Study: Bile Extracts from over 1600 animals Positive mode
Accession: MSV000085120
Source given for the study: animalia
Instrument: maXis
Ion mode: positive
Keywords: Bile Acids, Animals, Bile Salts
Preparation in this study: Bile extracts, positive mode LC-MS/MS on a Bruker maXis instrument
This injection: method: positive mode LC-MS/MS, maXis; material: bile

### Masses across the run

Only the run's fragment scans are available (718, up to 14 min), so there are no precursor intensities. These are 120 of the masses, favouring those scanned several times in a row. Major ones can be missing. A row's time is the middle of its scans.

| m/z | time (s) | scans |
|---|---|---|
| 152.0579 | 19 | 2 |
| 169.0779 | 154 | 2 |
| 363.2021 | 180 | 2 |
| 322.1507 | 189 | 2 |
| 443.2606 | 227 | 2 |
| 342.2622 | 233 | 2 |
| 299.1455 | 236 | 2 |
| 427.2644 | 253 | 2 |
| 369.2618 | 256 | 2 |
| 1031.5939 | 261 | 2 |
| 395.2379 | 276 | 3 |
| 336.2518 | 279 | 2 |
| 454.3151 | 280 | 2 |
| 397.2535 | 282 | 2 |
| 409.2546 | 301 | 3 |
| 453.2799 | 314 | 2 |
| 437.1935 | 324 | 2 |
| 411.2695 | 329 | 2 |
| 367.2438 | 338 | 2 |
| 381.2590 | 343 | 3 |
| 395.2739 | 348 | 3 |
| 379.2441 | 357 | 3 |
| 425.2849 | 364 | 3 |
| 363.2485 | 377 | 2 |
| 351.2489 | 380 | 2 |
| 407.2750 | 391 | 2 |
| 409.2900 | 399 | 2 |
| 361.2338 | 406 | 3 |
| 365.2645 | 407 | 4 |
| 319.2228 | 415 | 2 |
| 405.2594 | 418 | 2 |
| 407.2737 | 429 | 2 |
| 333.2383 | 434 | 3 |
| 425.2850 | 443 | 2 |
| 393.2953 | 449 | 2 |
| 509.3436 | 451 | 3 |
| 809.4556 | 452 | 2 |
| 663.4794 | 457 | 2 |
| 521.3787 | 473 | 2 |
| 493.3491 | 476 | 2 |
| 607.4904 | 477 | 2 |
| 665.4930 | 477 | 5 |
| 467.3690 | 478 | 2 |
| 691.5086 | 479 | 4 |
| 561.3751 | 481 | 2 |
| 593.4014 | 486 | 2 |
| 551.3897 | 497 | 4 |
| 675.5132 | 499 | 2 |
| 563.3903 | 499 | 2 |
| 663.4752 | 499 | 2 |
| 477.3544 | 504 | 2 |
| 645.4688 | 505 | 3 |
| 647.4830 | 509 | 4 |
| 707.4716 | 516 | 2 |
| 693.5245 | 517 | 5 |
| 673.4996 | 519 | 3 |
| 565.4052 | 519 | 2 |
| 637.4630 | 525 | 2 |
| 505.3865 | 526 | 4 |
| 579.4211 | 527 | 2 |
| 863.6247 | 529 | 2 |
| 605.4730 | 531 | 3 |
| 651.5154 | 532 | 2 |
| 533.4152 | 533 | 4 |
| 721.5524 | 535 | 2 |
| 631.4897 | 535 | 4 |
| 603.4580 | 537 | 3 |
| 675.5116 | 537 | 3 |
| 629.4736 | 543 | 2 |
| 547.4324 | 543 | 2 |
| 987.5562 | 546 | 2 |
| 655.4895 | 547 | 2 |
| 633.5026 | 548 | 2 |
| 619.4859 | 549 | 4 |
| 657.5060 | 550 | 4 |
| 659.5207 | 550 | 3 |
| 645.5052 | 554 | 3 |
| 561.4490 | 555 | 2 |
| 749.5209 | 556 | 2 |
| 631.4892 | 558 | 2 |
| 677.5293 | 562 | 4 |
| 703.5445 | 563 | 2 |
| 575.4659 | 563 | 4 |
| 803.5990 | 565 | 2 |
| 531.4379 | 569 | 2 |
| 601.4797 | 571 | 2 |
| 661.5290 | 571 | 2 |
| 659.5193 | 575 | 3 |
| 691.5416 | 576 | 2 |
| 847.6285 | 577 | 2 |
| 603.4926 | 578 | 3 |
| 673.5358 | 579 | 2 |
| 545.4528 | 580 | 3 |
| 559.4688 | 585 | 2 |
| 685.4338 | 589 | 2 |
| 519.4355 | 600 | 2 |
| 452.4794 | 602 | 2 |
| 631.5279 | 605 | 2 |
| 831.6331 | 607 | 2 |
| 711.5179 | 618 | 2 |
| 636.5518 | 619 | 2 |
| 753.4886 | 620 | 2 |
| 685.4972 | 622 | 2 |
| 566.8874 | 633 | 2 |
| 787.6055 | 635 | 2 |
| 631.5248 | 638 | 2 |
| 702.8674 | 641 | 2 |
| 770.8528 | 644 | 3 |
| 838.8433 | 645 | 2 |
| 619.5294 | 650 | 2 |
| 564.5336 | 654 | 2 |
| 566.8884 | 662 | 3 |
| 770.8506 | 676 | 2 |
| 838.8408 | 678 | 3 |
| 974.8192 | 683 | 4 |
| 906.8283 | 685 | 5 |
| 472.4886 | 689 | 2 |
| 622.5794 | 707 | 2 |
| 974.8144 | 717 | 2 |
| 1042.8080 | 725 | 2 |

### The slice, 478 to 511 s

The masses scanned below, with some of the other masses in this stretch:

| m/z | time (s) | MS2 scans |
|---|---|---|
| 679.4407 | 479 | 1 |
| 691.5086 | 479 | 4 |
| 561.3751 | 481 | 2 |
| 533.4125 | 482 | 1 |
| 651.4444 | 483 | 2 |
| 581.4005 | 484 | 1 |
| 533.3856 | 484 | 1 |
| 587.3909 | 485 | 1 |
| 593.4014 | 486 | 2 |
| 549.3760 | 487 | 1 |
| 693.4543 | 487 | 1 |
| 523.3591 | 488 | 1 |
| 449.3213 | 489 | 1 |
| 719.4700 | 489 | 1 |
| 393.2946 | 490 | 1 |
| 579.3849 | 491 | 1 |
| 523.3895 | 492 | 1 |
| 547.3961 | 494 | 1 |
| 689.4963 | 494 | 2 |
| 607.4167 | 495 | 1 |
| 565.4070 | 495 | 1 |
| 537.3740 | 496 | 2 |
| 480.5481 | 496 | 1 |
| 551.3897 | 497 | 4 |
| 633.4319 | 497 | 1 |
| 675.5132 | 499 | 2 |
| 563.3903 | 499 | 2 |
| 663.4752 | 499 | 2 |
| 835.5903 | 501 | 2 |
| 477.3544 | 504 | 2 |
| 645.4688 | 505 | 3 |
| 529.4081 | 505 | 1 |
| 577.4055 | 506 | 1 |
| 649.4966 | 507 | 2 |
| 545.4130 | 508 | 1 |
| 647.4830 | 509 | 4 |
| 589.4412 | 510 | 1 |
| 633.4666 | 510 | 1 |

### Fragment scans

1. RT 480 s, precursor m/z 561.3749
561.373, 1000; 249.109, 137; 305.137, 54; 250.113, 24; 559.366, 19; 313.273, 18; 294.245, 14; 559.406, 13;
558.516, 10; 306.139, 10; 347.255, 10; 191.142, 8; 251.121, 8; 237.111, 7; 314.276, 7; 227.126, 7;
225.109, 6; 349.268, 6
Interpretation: Fragment formulas: 313.273 C19H37O3+, 249.109 C12H18NaO4+, 225.109 C10H18NaO4+. Tentative composition C31H54NaO7+.

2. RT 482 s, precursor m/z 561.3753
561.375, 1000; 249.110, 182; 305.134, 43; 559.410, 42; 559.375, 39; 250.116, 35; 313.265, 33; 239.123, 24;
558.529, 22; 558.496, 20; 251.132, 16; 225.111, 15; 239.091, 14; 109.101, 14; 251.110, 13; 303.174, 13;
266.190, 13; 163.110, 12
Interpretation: Tentative composition C31H54NaO7+. A better scan would help confirm this.

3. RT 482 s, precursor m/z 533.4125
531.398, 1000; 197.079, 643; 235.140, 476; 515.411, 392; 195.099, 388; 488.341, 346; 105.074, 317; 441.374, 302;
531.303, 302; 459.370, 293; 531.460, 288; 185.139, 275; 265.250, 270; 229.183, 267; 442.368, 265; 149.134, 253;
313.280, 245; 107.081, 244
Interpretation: Fragments with one fitting formula: 149.134 C11H17+.

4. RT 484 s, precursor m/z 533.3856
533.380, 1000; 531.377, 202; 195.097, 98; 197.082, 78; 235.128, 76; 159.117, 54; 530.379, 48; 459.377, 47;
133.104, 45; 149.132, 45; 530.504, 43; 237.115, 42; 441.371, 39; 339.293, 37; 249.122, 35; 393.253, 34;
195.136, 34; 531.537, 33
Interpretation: Tentative composition C32H53O6+. Another ion of the same compound would help confirm this.

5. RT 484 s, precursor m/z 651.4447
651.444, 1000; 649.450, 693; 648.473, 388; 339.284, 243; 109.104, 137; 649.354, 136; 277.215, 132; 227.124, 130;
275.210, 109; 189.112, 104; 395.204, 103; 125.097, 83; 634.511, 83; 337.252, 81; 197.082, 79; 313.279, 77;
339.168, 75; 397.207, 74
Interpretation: Fragments with one fitting formula: 125.097 C8H13O+.

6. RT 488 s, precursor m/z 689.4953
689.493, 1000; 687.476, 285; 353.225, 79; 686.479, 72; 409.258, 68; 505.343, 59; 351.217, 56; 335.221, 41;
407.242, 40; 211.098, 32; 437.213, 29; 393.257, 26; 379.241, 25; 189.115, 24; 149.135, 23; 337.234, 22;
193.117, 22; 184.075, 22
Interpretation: Tentative composition C39H70NaO8+. The call may need more than this one scan.

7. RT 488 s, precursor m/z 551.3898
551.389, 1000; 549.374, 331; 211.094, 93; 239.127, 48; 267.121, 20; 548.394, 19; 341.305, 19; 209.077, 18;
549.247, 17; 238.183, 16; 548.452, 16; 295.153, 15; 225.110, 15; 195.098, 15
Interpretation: Tentative composition C30H56NaO7+. A better scan would help confirm this.

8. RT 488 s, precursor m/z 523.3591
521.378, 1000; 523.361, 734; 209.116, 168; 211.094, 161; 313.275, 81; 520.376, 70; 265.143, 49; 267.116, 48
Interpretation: Ion formula C28H52NaO7+; adduct and structure open. A better scan would help confirm this.

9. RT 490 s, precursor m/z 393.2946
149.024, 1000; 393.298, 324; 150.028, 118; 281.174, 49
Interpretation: Likely formula C22H42O4 ([M+Na]+, ion C22H42NaO4+).

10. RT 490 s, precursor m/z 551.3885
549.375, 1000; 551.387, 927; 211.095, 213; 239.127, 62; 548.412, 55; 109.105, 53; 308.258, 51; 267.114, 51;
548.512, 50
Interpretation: Tentative composition C30H56NaO7+. A better scan would help confirm this.

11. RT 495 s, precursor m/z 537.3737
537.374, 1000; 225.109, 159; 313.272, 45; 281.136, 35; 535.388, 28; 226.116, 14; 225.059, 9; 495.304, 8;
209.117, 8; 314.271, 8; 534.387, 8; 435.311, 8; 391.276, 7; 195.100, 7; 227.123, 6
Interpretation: Assigned product ions: 313.272 C19H37O3+, 227.123 C10H20NaO4+, 225.109 C10H18NaO4+. Tentative composition C29H54NaO7+.

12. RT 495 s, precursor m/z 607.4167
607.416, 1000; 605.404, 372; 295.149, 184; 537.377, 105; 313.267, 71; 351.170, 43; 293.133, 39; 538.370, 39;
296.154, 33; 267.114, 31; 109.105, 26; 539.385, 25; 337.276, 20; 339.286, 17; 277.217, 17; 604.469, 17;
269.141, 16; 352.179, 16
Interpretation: Tentative composition C35H59O8+. A better scan would help confirm this.

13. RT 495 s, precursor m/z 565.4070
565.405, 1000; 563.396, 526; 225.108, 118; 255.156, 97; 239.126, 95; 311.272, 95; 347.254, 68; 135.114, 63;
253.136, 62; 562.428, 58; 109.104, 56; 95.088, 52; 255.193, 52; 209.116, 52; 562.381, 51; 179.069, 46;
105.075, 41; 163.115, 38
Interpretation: Tentative formulas, best first: C31H58NaO7+ 0.11.

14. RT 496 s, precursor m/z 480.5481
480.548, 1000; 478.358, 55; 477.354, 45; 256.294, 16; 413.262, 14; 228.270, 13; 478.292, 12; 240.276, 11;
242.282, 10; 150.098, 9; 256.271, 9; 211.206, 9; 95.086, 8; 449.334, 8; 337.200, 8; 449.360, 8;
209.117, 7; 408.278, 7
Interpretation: Tentative composition C33H70N+. A better scan would help confirm this.

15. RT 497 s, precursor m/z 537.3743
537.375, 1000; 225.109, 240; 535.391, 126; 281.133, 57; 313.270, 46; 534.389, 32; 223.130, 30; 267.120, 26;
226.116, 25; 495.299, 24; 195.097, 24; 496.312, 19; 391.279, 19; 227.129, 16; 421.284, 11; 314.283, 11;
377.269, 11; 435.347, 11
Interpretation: Likely formula C29H54O7 ([M+Na]+, ion C29H54NaO7+). Class: Glycerolipids. Another ion of the same compound would help confirm this.

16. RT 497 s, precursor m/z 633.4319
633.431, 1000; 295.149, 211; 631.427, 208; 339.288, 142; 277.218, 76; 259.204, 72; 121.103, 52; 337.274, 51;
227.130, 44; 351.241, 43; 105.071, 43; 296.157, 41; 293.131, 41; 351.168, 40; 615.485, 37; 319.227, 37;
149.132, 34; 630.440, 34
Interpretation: Fragments with one fitting formula: 149.132 C11H17+.

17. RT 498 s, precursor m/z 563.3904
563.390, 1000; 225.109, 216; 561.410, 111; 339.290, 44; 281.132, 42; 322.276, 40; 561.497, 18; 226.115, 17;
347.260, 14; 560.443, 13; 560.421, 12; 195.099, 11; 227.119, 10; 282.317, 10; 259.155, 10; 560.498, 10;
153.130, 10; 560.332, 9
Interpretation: Likely formula C31H56O7 ([M+Na]+, ion C31H56NaO7+). A better scan would help confirm this.

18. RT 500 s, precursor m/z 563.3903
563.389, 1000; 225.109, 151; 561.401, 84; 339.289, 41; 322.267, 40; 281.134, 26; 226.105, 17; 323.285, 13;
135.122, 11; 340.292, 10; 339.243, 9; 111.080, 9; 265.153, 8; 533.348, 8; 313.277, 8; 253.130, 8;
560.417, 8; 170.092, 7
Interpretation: Likely formula C31H56O7 ([M+Na]+, ion C31H56NaO7+). A better scan would help confirm this.

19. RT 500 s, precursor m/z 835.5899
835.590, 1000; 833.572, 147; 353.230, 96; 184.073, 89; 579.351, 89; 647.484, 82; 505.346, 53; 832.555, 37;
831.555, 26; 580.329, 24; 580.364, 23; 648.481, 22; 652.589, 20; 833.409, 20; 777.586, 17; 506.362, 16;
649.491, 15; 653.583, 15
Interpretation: Peaks explained: 777.586 C45H82N2O6P+, 579.351 C31H52N2O6P+, 506.362 C26H53NO6P+, 184.073 C5H15NO4P+. Tentative composition C47H84N2O8P+.

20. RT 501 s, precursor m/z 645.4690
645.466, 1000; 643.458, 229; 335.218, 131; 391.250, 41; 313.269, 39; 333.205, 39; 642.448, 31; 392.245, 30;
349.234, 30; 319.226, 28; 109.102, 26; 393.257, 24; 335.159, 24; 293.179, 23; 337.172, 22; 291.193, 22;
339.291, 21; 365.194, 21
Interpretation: Tentative composition C39H65O7+. A better scan would help confirm this.

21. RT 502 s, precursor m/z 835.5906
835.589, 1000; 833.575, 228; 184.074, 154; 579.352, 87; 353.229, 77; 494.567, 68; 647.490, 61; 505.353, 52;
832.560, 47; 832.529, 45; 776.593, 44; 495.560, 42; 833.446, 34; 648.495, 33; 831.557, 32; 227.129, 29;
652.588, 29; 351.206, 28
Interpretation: Fragment formulas: 579.352 C31H52N2O6P+, 494.567 C34H72N+. Tentative composition C47H84N2O8P+.

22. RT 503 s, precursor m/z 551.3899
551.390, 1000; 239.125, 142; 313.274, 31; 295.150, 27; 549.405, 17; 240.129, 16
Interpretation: Tentative composition C30H56NaO7+. Another ion of the same compound would help confirm this.

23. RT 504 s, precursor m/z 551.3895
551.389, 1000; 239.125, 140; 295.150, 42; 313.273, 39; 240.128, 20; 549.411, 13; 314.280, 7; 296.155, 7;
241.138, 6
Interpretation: Tentative composition C30H56NaO7+. Another ion of the same compound would help confirm this.

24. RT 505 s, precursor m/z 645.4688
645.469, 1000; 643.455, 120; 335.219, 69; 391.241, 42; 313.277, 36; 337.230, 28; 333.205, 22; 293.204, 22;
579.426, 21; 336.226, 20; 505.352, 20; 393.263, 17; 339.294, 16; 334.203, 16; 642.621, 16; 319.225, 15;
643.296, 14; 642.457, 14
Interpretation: Tentative composition C39H65O7+. A better scan would help confirm this.

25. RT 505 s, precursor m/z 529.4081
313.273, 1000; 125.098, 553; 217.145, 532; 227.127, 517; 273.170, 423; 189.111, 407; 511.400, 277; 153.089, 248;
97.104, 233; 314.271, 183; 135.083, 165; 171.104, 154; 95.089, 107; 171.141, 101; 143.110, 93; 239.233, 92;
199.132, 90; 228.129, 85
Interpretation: Neutral losses: H2O to 511.400. Peaks explained: 313.273 C19H37O3+, 273.170 C14H25O5+, 227.127 C12H19O4+, 217.145 C11H21O4+. Tentative composition C30H57O7+.

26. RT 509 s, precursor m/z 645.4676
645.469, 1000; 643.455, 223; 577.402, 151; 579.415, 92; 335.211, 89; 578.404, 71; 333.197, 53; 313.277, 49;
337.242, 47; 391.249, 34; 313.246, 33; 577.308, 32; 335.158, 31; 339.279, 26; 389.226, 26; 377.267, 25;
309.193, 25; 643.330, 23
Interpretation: Neutral losses: C5H8 to 577.402. Tentative composition C39H65O7+. A better scan would help confirm this.

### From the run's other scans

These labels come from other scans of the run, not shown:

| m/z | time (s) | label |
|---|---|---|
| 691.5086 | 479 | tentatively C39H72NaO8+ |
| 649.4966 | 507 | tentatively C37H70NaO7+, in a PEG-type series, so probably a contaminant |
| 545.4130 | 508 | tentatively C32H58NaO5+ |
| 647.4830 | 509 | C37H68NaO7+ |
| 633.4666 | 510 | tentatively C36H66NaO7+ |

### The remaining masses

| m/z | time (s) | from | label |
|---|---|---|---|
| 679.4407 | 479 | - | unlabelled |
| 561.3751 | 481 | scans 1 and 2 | tentatively C31H54NaO7+ |
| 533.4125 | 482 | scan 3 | unlabelled |
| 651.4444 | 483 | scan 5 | unlabelled |
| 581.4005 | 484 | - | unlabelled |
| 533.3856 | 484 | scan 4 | tentatively C32H53O6+ |
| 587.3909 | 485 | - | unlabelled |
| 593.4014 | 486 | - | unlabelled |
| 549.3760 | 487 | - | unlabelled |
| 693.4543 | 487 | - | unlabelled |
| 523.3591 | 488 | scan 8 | probably C28H52NaO7+ |
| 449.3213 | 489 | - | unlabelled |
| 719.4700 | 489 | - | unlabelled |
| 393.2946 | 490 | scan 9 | probably C22H42O4 [M+Na]+ |
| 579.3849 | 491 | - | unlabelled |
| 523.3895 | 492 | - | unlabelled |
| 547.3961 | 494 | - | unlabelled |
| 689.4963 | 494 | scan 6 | tentatively C39H70NaO8+ |
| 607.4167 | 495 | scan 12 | tentatively C35H59O8+ |
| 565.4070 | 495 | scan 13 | unlabelled |
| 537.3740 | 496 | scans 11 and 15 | probably C29H54O7 [M+Na]+ |
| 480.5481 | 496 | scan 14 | tentatively C33H70N+ |
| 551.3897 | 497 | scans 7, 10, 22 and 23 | tentatively C30H56NaO7+ |
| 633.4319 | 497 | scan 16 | unlabelled |
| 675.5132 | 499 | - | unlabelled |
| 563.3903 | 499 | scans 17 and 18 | probably C31H56O7 [M+Na]+ |
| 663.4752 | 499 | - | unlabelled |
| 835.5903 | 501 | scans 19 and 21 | tentatively C47H84N2O8P+ |
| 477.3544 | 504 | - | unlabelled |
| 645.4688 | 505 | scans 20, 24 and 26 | tentatively C39H65O7+ |
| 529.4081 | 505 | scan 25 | tentatively C30H57O7+ |
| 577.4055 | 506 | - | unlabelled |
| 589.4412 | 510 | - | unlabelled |